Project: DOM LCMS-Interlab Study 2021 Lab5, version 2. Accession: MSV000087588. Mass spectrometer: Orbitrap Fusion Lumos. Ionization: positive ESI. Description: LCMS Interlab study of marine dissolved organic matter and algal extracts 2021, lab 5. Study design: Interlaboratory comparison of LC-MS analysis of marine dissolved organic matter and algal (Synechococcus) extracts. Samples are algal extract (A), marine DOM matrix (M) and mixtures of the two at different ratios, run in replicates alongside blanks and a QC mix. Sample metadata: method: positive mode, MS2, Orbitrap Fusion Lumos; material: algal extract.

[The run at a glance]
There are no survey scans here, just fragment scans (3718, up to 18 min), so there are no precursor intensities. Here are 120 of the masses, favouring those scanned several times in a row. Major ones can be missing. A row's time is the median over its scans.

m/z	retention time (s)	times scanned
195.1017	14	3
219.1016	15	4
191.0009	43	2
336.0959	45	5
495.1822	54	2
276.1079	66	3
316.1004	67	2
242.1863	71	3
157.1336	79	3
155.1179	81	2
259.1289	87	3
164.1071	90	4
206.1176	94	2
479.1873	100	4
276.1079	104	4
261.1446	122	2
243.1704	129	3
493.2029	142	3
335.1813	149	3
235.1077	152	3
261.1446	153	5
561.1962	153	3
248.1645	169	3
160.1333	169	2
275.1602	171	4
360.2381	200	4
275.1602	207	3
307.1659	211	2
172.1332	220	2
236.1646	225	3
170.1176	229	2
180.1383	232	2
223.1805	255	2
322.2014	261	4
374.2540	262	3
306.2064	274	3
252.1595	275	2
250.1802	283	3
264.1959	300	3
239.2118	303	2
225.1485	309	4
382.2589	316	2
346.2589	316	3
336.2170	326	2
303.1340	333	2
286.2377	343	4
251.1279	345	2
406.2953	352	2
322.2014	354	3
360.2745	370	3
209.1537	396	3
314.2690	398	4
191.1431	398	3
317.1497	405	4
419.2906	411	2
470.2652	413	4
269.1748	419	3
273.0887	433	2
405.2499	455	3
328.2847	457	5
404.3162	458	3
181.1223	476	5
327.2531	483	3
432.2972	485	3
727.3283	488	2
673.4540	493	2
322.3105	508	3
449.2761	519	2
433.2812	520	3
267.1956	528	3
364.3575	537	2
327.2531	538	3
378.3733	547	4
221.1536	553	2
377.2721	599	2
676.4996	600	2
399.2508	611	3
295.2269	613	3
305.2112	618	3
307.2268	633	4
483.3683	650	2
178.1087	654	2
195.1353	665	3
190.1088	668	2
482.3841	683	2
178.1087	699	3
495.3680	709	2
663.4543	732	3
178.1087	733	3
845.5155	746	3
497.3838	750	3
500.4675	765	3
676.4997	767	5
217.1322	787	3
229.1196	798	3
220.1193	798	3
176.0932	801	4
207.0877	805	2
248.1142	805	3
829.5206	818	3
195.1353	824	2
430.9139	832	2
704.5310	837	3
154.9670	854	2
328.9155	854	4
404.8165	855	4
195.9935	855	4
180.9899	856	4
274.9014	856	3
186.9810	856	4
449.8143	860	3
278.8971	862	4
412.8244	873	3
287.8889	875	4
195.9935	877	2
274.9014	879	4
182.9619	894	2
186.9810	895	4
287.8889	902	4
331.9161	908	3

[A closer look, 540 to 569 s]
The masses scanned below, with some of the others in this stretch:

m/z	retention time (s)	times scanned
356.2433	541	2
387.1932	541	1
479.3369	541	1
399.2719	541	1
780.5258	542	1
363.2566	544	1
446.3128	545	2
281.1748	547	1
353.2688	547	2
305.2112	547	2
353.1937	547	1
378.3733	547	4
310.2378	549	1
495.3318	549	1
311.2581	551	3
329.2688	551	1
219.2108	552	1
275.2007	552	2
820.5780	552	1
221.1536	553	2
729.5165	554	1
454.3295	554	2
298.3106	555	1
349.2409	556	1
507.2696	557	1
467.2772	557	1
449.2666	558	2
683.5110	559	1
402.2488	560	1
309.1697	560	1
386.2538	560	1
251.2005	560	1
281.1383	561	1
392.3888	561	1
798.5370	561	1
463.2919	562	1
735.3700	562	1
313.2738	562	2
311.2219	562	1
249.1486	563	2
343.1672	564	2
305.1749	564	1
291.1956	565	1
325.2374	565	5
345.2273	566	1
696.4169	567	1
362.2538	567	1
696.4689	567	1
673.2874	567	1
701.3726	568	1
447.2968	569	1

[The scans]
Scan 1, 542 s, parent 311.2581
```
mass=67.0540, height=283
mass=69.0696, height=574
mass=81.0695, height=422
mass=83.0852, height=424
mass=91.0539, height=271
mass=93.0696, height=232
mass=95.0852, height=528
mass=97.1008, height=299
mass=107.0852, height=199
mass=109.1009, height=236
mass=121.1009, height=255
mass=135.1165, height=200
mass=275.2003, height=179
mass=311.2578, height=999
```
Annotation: Ion formula C19H35O3+; adduct and structure open. (p = 1.00).
Assigned peaks: 311.2578: C19H35O3+ precursor; 135.1165: C10H15+; 121.1009: C9H13+; 109.1009: C8H13+; 107.0852: C8H11+; 97.1008: C7H13+; 95.0852: C7H11+; 93.0696: C7H9+; 91.0539: C7H7+; 83.0852: C6H11+; 81.0695: C6H9+; 69.0696: C5H9+; 67.0540: C5H7+

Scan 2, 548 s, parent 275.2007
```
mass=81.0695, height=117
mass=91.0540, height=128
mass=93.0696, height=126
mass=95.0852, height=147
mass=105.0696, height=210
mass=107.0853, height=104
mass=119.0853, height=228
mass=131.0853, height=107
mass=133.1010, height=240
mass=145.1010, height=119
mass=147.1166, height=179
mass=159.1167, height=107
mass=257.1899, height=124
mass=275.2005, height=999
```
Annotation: Ion formula C18H27O2+; adduct and structure open. (p = 1.00). Class: Fatty Acyls.
Assigned peaks: 275.2005: C18H27O2+ precursor; 257.1899: C18H25O+ loss of H2O; 159.1167: C12H15+; 147.1166: C11H15+; 145.1010: C11H13+; 133.1010: C10H13+; 131.0853: C10H11+; 119.0853: C9H11+; 107.0853: C8H11+; 105.0696: C8H9+; 95.0852: C7H11+; 93.0696: C7H9+; 91.0540: C7H7+; 81.0695: C6H9+

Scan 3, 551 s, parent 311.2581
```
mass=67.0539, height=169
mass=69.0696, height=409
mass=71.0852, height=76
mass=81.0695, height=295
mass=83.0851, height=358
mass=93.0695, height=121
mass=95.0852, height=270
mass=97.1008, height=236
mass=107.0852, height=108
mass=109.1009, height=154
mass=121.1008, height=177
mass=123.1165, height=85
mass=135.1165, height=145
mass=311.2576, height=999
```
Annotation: Ion formula C19H35O3+; adduct and structure open. (p = 1.00). Class: Glycerolipids.
Assigned peaks: 311.2576: C19H35O3+ precursor; 135.1165: C10H15+; 123.1165: C9H15+; 121.1008: C9H13+; 109.1009: C8H13+; 107.0852: C8H11+; 97.1008: C7H13+; 95.0852: C7H11+; 93.0695: C7H9+; 83.0851: C6H11+; 81.0695: C6H9+; 71.0852: C5H11+; 69.0696: C5H9+; 67.0539: C5H7+

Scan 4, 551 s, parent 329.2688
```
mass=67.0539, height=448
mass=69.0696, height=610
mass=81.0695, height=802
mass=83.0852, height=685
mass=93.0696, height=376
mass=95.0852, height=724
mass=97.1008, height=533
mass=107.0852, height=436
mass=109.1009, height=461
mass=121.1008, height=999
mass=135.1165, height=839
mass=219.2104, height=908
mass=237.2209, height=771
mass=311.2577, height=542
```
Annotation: Ion formula C19H37O4+; adduct and structure open. (p = 1.00). Class: Glycerolipids.
Assigned peaks: 311.2577: C19H35O3+ loss of H2O; 237.2209: C16H29O+ loss of C3H8O3; 219.2104: C16H27+; 135.1165: C10H15+; 121.1008: C9H13+; 109.1009: C8H13+; 107.0852: C8H11+; 97.1008: C7H13+; 95.0852: C7H11+; 93.0696: C7H9+; 83.0852: C6H11+; 81.0695: C6H9+; 69.0696: C5H9+; 67.0539: C5H7+

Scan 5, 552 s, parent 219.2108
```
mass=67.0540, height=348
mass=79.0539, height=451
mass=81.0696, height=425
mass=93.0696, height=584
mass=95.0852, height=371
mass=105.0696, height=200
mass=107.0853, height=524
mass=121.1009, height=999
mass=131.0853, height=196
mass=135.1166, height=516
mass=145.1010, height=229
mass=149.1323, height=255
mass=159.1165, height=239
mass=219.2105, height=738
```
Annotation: Ion formula C16H27+; adduct and structure open. May be an in-source fragment. (p = 1.00).
Assigned peaks: 219.2105: C16H27+ precursor; 149.1323: C11H17+ loss of C5H10; 135.1166: C10H15+ loss of C6H12; 121.1009: C9H13+ loss of C7H14; 107.0853: C8H11+; 105.0696: C8H9+; 95.0852: C7H11+; 93.0696: C7H9+; 81.0696: C6H9+; 79.0539: C6H7+; 67.0540: C5H7+

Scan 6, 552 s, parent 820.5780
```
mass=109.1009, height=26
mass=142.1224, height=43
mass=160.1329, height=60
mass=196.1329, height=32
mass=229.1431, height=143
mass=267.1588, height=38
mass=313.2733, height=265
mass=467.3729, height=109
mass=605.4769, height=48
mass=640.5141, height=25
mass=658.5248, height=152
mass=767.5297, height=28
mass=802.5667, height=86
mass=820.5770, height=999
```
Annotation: A weak lead: Hex2Cer 31:1;O2, C43H81NO13, [M+H]+. (p = 0.54).
Assigned peaks: 820.5770: C43H82NO13+ precursor; 802.5667: C43H80NO12+ loss of H2O; 767.5297: C43H75O11+ loss of 2 H2O + NH3; 658.5248: C37H72NO8+; 640.5141: C37H70NO7+; 467.3729: C28H51O5+; 313.2733: C19H37O3+; 267.1588: C15H23O4+; 229.1431: C12H21O4+; 196.1329: C11H18NO2+; 160.1329: C8H18NO2+; 142.1224: C8H16NO+; 109.1009: C8H13+

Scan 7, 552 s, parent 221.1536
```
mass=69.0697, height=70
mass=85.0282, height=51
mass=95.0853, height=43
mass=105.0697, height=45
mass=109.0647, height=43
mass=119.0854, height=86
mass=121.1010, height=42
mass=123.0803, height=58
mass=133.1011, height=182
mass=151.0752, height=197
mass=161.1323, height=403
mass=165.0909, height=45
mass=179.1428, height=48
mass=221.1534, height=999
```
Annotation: Ion formula C14H21O2+; adduct and structure open. (p = 0.99).
Assigned peaks: 221.1534: C14H21O2+ precursor; 179.1428: C12H19O+ loss of C2H2O; 165.0909: C10H13O2+ loss of C4H8; 161.1323: C12H17+ loss of C2H4O2; 151.0752: C9H11O2+ loss of C5H10; 133.1011: C10H13+ loss of C4H8O2; 123.0803: C8H11O+ loss of C6H10O; 121.1010: C9H13+; 119.0854: C9H11+; 109.0647: C7H9O+; 105.0697: C8H9+; 95.0853: C7H11+; 85.0282: C4H5O2+; 69.0697: C5H9+

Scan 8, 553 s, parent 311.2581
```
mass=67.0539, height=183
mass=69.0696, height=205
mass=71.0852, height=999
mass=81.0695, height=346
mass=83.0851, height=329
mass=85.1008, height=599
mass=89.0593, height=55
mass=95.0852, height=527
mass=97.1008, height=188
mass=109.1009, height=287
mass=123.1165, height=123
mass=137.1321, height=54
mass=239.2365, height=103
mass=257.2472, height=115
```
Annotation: Ion formula C19H35O3+; adduct and structure open. (p = 1.00).
Assigned peaks: 257.2472: C16H33O2+ loss of C3H2O; 239.2365: C16H31O+ loss of C3H4O2; 137.1321: C10H17+; 123.1165: C9H15+; 109.1009: C8H13+; 97.1008: C7H13+; 95.0852: C7H11+; 85.1008: C6H13+; 83.0851: C6H11+; 81.0695: C6H9+; 71.0852: C5H11+; 69.0696: C5H9+; 67.0539: C5H7+

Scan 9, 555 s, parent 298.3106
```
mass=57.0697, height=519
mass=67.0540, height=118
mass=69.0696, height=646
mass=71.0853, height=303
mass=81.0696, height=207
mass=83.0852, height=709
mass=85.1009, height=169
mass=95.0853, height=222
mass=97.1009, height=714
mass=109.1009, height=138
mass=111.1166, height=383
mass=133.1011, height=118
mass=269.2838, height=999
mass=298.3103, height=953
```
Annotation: Ion formula C19H40NO+; adduct and structure open. (p = 0.99).
Assigned peaks: 298.3103: C19H40NO+ precursor; 269.2838: C18H37O+ loss of CH3N; 111.1166: C8H15+; 109.1009: C8H13+; 97.1009: C7H13+; 95.0853: C7H11+; 85.1009: C6H13+; 83.0852: C6H11+; 81.0696: C6H9+; 71.0853: C5H11+; 69.0696: C5H9+; 67.0540: C5H7+; 57.0697: C4H9+

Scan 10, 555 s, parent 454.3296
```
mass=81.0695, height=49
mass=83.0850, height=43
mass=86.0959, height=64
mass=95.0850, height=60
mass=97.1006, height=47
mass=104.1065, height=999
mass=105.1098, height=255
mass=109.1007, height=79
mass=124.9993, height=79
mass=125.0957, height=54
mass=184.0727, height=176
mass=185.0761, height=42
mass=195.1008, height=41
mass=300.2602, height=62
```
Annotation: Likely the lipid LPC O-14:0 (C22H48NO6P, [M+H]+). (p = 0.79).
Assigned peaks: 195.1008: C11H15O3+; 184.0727: C5H15NO4P+; 125.0957: C8H13O+; 124.9993: C2H6O4P+; 109.1007: C8H13+; 104.1065: C5H14NO+; 97.1006: C7H13+; 95.0850: C7H11+; 86.0959: C5H12N+; 83.0850: C6H11+; 81.0695: C6H9+

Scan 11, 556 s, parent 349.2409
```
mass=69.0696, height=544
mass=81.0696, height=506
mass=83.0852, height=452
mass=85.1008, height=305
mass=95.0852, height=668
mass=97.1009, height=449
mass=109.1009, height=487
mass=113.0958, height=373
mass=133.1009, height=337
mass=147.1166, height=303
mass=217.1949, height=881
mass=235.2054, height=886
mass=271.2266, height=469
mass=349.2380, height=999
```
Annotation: Best formula C18H36O4S as [M+H]+; not identified further.
Assigned peaks: 349.2380: C18H37O4S+ precursor; 271.2266: C16H31O3+ loss of C2H6OS; 235.2054: C16H27O+; 217.1949: C16H25+; 147.1166: C11H15+; 133.1009: C10H13+; 113.0958: C7H13O+; 109.1009: C8H13+; 97.1009: C7H13+; 95.0852: C7H11+; 85.1008: C6H13+; 83.0852: C6H11+; 81.0696: C6H9+; 69.0696: C5H9+

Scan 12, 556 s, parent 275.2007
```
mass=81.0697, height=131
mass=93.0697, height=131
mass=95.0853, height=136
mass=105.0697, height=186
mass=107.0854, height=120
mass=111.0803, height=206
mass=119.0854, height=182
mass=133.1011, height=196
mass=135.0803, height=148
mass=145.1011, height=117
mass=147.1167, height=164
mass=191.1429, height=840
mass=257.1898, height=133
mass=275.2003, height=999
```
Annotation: Ion formula C18H27O2+; adduct and structure open. (p = 1.00).
Assigned peaks: 275.2003: C18H27O2+ precursor; 257.1898: C18H25O+ loss of H2O; 191.1429: C13H19O+ loss of C5H8O; 147.1167: C11H15+; 145.1011: C11H13+; 135.0803: C9H11O+; 133.1011: C10H13+; 119.0854: C9H11+; 111.0803: C7H11O+; 107.0854: C8H11+; 105.0697: C8H9+; 95.0853: C7H11+; 93.0697: C7H9+; 81.0697: C6H9+

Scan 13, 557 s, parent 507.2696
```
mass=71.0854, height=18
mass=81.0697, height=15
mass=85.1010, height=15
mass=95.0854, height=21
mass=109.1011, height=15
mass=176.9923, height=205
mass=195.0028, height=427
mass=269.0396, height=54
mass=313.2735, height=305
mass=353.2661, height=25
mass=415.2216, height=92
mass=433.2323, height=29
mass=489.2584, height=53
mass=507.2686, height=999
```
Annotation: Lipid LPG 16:0 (C22H45O9P, [M+Na]+); chains and positions are not fixed. (p = 0.93).
Assigned peaks: 507.2686: C22H45NaO9P+ precursor; 489.2584: C22H43NaO8P+ loss of H2O; 433.2323: C19H39NaO7P+ loss of C3H6O2; 415.2216: C19H37NaO6P+ loss of C3H8O3; 353.2661: C19H38NaO4+; 313.2735: C19H37O3+; 269.0396: C6H15NaO8P+; 195.0028: C3H9NaO6P+; 176.9923: C3H7NaO5P+; 95.0854: C7H11+; 71.0854: C5H11+

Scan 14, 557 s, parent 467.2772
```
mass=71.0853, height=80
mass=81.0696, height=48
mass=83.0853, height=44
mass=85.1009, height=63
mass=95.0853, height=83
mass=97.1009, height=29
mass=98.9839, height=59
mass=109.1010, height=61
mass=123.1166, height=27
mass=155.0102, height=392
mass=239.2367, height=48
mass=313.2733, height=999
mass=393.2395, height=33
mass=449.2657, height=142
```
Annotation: Best ion formula, uncertain: C22H44O8P+. (p = 0.68). Class: Glycerophospholipids.
Assigned peaks: 449.2657: C22H42O7P+ loss of H2O; 313.2733: C19H37O3+; 239.2367: C16H31O+; 155.0102: C3H8O5P+; 109.1010: C8H13+; 98.9839: H4O4P+; 95.0853: C7H11+; 85.1009: C6H13+; 83.0853: C6H11+; 81.0696: C6H9+; 71.0853: C5H11+

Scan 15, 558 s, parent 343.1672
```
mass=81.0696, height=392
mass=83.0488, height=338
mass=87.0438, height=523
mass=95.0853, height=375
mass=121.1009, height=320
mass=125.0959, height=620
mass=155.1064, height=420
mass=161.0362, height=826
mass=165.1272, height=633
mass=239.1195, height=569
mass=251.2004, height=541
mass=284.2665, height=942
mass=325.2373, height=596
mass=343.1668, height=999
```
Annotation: By mass alone: 165.1272 C11H17O+, 155.1064 C9H15O2+, 125.0959 C8H13O+, 121.1009 C9H13+, 95.0853 C7H11+, 87.0438 C4H7O2+, 83.0488 C5H7O+, 81.0696 C6H9+. Formula: undetermined. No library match.

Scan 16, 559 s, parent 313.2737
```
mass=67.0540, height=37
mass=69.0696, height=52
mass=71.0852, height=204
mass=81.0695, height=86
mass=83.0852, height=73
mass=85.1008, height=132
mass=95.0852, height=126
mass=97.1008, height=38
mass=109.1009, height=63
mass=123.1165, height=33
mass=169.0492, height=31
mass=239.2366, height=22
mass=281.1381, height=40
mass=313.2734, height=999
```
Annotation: Ion formula C19H37O3+; adduct and structure open. (p = 1.00). Class: Glycerolipids.
Assigned peaks: 313.2734: C19H37O3+ precursor; 239.2366: C16H31O+ loss of C3H6O2; 123.1165: C9H15+; 109.1009: C8H13+; 97.1008: C7H13+; 95.0852: C7H11+; 85.1008: C6H13+; 83.0852: C6H11+; 81.0695: C6H9+; 71.0852: C5H11+; 69.0696: C5H9+; 67.0540: C5H7+

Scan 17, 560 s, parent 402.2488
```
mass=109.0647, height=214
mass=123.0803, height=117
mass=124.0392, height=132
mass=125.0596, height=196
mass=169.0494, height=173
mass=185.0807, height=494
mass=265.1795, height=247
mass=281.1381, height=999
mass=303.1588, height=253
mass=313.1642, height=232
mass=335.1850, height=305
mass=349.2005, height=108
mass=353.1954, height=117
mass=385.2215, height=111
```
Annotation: C20H36NO7+; most likely C20H32O7 as [M+NH4]+. No structure assigned. (p = 0.82).
Assigned peaks: 385.2215: C20H33O7+ loss of NH3; 353.1954: C19H29O6+; 349.2005: C20H29O5+ loss of 2 H2O + NH3; 335.1850: C19H27O5+; 313.1642: C16H25O6+ loss of C4H11NO; 303.1588: C18H23O4+; 265.1795: C16H25O3+; 185.0807: C9H13O4+; 169.0494: C8H9O4+; 125.0596: C7H9O2+; 123.0803: C8H11O+; 109.0647: C7H9O+

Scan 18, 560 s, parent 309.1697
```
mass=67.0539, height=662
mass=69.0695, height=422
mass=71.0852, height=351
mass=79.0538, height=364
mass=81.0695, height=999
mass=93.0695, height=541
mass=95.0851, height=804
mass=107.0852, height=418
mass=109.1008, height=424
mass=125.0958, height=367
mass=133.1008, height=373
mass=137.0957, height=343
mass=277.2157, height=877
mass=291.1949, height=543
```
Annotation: Best ion formula, uncertain: C17H25O5+. A better scan would help confirm this. (p = 0.75).
Assigned peaks: 137.0957: C9H13O+; 133.1008: C10H13+; 125.0958: C8H13O+; 109.1008: C8H13+; 107.0852: C8H11+; 95.0851: C7H11+; 93.0695: C7H9+; 81.0695: C6H9+; 79.0538: C6H7+; 71.0852: C5H11+; 69.0695: C5H9+; 67.0539: C5H7+

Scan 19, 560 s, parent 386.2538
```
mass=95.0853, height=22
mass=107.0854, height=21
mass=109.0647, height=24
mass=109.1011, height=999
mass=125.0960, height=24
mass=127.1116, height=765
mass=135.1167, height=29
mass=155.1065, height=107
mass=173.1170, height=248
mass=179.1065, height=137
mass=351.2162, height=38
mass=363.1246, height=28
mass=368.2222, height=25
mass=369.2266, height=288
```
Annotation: C20H36NO6+; most likely C20H32O6 as [M+NH4]+. No structure assigned. (p = 0.98).
Assigned peaks: 369.2266: C20H33O6+ loss of NH3; 179.1065: C11H15O2+; 173.1170: C9H17O3+; 155.1065: C9H15O2+; 127.1116: C8H15O+; 109.1011: C8H13+

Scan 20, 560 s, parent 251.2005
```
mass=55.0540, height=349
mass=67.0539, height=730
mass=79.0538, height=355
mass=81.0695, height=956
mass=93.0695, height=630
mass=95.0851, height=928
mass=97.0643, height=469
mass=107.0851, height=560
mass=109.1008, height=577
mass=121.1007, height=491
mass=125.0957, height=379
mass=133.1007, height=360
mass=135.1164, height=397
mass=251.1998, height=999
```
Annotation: Ion formula C16H27O2+; adduct and structure open. (p = 1.00). Class: Fatty Acyls.
Assigned peaks: 251.1998: C16H27O2+ precursor; 135.1164: C10H15+; 133.1007: C10H13+; 125.0957: C8H13O+; 121.1007: C9H13+; 109.1008: C8H13+; 107.0851: C8H11+; 97.0643: C6H9O+; 95.0851: C7H11+; 93.0695: C7H9+; 81.0695: C6H9+; 79.0538: C6H7+; 67.0539: C5H7+; 55.0540: C4H7+

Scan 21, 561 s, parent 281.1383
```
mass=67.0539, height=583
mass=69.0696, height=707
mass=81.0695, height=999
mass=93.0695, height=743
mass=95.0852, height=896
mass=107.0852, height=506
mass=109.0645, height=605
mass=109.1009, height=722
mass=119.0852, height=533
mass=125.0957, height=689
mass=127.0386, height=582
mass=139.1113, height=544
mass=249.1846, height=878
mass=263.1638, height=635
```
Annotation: C15H21O5+; most likely C15H20O5 as [M+H]+. No structure assigned. (p = 1.00).
Assigned peaks: 139.1113: C9H15O+; 127.0386: C6H7O3+; 125.0957: C8H13O+; 119.0852: C9H11+; 109.1009: C8H13+; 109.0645: C7H9O+; 107.0852: C8H11+; 95.0852: C7H11+; 93.0695: C7H9+; 81.0695: C6H9+; 69.0696: C5H9+; 67.0539: C5H7+
Ranked candidates for C15H20O5 [M+H]+: Phaseic acid, CC(C=CC1(O)C2(C)COC1(C)CC(=O)C2)=CC(=O)O, p=0.16; CC1=C2C(CC3(C)OC3CCC3(C)OC3C2O)OC1=O, p=0.04; something else, p=0.80

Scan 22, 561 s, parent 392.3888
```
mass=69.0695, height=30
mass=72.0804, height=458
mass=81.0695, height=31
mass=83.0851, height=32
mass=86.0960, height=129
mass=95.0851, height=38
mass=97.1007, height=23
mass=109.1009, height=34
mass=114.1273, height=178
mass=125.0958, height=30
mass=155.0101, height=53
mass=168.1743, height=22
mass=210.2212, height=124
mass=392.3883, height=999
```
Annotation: Best ion formula, uncertain: C26H50NO+. (p = 0.77).
Assigned peaks: 392.3883: C26H50NO+ precursor; 210.2212: C14H28N+; 168.1743: C11H22N+; 125.0958: C8H13O+; 114.1273: C7H16N+; 109.1009: C8H13+; 97.1007: C7H13+; 95.0851: C7H11+; 86.0960: C5H12N+; 83.0851: C6H11+; 81.0695: C6H9+; 72.0804: C4H10N+; 69.0695: C5H9+

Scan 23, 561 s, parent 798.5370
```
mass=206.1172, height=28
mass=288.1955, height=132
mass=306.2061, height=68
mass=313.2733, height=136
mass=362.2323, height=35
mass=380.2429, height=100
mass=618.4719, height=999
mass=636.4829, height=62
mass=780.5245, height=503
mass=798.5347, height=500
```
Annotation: Best ion formula, uncertain: C43H76NO12+. (p = 0.68).
Assigned peaks: 798.5347: C43H76NO12+ precursor; 780.5245: C43H74NO11+ loss of H2O; 636.4829: C37H66NO7+; 618.4719: C37H64NO6+; 380.2429: C21H34NO5+; 313.2733: C19H37O3+; 306.2061: C18H28NO3+; 288.1955: C18H26NO2+

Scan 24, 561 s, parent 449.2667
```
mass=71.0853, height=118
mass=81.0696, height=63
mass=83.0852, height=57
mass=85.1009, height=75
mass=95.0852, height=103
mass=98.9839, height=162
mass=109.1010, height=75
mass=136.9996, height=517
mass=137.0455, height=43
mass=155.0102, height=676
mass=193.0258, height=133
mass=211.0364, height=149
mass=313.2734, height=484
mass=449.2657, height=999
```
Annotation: By mass alone: 137.0455 C5H5N4O+, 109.1010 C8H13+, 95.0852 C7H11+, 85.1009 C6H13+, 83.0852 C6H11+, 81.0696 C6H9+, 71.0853 C5H11+. Candidate ion formulas, none certain: C22H42O7P+ 0.44. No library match.

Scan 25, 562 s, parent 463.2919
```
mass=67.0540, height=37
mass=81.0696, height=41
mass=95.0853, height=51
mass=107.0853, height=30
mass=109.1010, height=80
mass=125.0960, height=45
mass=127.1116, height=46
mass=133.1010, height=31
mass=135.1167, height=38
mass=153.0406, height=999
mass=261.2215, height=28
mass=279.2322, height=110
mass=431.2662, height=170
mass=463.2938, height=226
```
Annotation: Best ion formula, uncertain: C24H39N4O5+. (p = 0.51).
Assigned peaks: 463.2938: C24H39N4O5+ precursor; 279.2322: C18H31O2+; 153.0406: C5H5N4O2+; 127.1116: C8H15O+; 125.0960: C8H13O+; 109.1010: C8H13+; 95.0853: C7H11+; 81.0696: C6H9+

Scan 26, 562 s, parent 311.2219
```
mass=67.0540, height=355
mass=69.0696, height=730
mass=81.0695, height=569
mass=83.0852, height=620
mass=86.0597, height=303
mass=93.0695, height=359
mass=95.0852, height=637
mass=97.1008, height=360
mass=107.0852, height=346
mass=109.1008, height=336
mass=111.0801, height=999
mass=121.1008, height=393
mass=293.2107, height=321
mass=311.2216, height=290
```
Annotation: Ion formula C18H31O4+; adduct and structure open. (p = 1.00). Class: Fatty Acyls.
Assigned peaks: 311.2216: C18H31O4+ precursor; 293.2107: C18H29O3+ loss of H2O; 121.1008: C9H13+; 111.0801: C7H11O+; 109.1008: C8H13+; 107.0852: C8H11+; 97.1008: C7H13+; 95.0852: C7H11+; 93.0695: C7H9+; 83.0852: C6H11+; 81.0695: C6H9+; 69.0696: C5H9+; 67.0540: C5H7+

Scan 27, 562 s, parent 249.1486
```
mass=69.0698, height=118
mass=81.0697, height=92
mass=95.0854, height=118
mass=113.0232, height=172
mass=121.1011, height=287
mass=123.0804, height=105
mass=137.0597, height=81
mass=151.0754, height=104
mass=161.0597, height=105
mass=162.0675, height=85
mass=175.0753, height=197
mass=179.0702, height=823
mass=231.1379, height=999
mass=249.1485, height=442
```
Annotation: C15H21O3+; most likely C15H20O3 as [M+H]+. No structure assigned. (p = 0.77).
Assigned peaks: 249.1485: C15H21O3+ precursor; 231.1379: C15H19O2+ loss of H2O; 179.0702: C10H11O3+ loss of C5H10; 175.0753: C11H11O2+ loss of C4H10O; 161.0597: C10H9O2+ loss of C5H12O; 151.0754: C9H11O2+ loss of C6H10O; 137.0597: C8H9O2+; 123.0804: C8H11O+; 121.1011: C9H13+; 113.0232: C5H5O3+; 95.0854: C7H11+; 81.0697: C6H9+; 69.0698: C5H9+

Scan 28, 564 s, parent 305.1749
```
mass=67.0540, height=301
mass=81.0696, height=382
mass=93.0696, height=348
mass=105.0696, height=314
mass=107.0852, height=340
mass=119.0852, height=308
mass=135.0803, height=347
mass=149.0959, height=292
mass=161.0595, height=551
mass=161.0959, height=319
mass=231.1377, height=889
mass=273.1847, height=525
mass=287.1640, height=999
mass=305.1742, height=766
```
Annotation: Ion formula C18H25O4+; adduct and structure open. (p = 0.98).
Assigned peaks: 305.1742: C18H25O4+ precursor; 287.1640: C18H23O3+ loss of H2O; 231.1377: C15H19O2+ loss of C3H6O2; 161.0959: C11H13O+; 161.0595: C10H9O2+; 149.0959: C10H13O+; 135.0803: C9H11O+; 119.0852: C9H11+; 107.0852: C8H11+; 105.0696: C8H9+; 93.0696: C7H9+; 81.0696: C6H9+; 67.0540: C5H7+

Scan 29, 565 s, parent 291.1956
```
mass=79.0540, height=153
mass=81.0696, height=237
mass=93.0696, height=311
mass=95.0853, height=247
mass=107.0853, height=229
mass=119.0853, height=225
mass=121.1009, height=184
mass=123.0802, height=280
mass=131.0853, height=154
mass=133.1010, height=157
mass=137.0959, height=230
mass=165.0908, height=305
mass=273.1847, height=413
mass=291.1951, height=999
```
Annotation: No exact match. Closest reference: FA 18:2;O3 ([M+H-2H2O]+ 293.2111), shifted by -2.0157 (-H2). That gives C18H27O3+. The link is tentative.
Assigned peaks: 291.1951: C18H27O3+ precursor; 273.1847: C18H25O2+ loss of H2O; 137.0959: C9H13O+; 133.1010: C10H13+; 131.0853: C10H11+; 123.0802: C8H11O+; 121.1009: C9H13+; 119.0853: C9H11+; 107.0853: C8H11+; 95.0853: C7H11+; 93.0696: C7H9+; 81.0696: C6H9+; 79.0540: C6H7+

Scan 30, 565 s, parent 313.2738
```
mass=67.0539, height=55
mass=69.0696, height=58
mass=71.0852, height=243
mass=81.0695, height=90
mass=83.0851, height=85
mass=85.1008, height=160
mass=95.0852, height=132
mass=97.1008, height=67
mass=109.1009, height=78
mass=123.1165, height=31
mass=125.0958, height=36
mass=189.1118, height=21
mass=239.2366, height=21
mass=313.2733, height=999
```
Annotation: Ion formula C19H37O3+; adduct and structure open. (p = 1.00). Class: Glycerolipids.
Assigned peaks: 313.2733: C19H37O3+ precursor; 239.2366: C16H31O+ loss of C3H6O2; 125.0958: C8H13O+; 123.1165: C9H15+; 109.1009: C8H13+; 97.1008: C7H13+; 95.0852: C7H11+; 85.1008: C6H13+; 83.0851: C6H11+; 81.0695: C6H9+; 71.0852: C5H11+; 69.0696: C5H9+; 67.0539: C5H7+

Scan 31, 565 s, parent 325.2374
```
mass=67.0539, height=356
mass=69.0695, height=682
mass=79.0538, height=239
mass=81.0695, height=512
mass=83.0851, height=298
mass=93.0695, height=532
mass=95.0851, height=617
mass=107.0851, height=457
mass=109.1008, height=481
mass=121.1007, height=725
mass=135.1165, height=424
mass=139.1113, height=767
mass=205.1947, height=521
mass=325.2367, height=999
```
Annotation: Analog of FA 18:2;O; mass difference +27.9949, +CO. That gives C19H32O4 ([M+H]+). The formula is firmer than the structure.
Assigned peaks: 325.2367: C19H33O4+ precursor; 139.1113: C9H15O+; 135.1165: C10H15+; 121.1007: C9H13+; 109.1008: C8H13+; 107.0851: C8H11+; 95.0851: C7H11+; 93.0695: C7H9+; 83.0851: C6H11+; 81.0695: C6H9+; 79.0538: C6H7+; 69.0695: C5H9+; 67.0539: C5H7+

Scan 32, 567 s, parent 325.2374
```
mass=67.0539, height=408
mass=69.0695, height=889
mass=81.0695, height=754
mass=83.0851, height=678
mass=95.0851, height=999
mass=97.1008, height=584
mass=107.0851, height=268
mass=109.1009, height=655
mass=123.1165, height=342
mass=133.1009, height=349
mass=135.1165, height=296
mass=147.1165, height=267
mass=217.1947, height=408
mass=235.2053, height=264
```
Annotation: Ion formula C19H33O4+; adduct and structure open. (p = 1.00).
Assigned peaks: 235.2053: C16H27O+ loss of C3H6O3; 217.1947: C16H25+; 147.1165: C11H15+; 135.1165: C10H15+; 133.1009: C10H13+; 123.1165: C9H15+; 109.1009: C8H13+; 107.0851: C8H11+; 97.1008: C7H13+; 95.0851: C7H11+; 83.0851: C6H11+; 81.0695: C6H9+; 69.0695: C5H9+; 67.0539: C5H7+

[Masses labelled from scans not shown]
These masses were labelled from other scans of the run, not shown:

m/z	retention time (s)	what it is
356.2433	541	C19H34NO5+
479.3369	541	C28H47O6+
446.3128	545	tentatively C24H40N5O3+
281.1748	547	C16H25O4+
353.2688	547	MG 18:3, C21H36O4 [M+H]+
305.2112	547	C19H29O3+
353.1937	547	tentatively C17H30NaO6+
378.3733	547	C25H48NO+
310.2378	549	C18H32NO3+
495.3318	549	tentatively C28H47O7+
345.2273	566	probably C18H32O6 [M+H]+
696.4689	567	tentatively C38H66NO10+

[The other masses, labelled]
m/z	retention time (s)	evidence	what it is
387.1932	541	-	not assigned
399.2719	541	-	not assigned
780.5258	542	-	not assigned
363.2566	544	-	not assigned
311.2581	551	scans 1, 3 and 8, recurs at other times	C19H35O3+ (perhaps background, or a peak's tail)
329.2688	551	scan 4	C19H37O4+
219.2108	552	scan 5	C16H27+
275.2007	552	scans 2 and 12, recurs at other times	C18H27O2+ (perhaps background, or a peak's tail)
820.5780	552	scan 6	tentatively Hex2Cer 31:1;O2, C43H81NO13 [M+H]+
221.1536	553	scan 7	C14H21O2+
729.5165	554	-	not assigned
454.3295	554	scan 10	likely LPC O-14:0, C22H48NO6P [M+H]+
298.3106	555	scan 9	C19H40NO+
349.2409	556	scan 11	probably C18H36O4S [M+H]+
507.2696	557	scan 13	LPG 16:0, C22H45O9P [M+Na]+
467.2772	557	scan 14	tentatively C22H44O8P+
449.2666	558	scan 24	not assigned
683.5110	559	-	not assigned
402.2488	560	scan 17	probably C20H32O7 [M+NH4]+
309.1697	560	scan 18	tentatively C17H25O5+
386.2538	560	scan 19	probably C20H32O6 [M+NH4]+
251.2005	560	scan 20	C16H27O2+
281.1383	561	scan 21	probably C15H20O5 [M+H]+
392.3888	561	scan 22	tentatively C26H50NO+
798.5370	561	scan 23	tentatively C43H76NO12+
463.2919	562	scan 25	tentatively C24H39N4O5+
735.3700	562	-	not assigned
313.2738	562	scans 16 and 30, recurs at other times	C19H37O3+ (perhaps background, or a peak's tail)
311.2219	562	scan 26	C18H31O4+
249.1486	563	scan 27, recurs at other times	probably C15H20O3 [M+H]+ (perhaps background, or a peak's tail)
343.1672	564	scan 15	not assigned
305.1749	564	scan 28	C18H25O4+
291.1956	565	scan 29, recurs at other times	C18H27O3+ (perhaps background, or a peak's tail)
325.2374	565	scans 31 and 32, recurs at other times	probably C19H32O4 [M+H]+ (perhaps background, or a peak's tail)
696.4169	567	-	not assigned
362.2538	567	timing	probably [M+NH4]+ of the molecule that gives 345.2273 (C18H32O6)
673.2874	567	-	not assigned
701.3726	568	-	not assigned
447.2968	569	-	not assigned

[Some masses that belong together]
- At 566 s, 2 masses probably come from one molecule, C18H32O6: 345.2273 [M+H]+ and 362.2538 [M+NH4]+.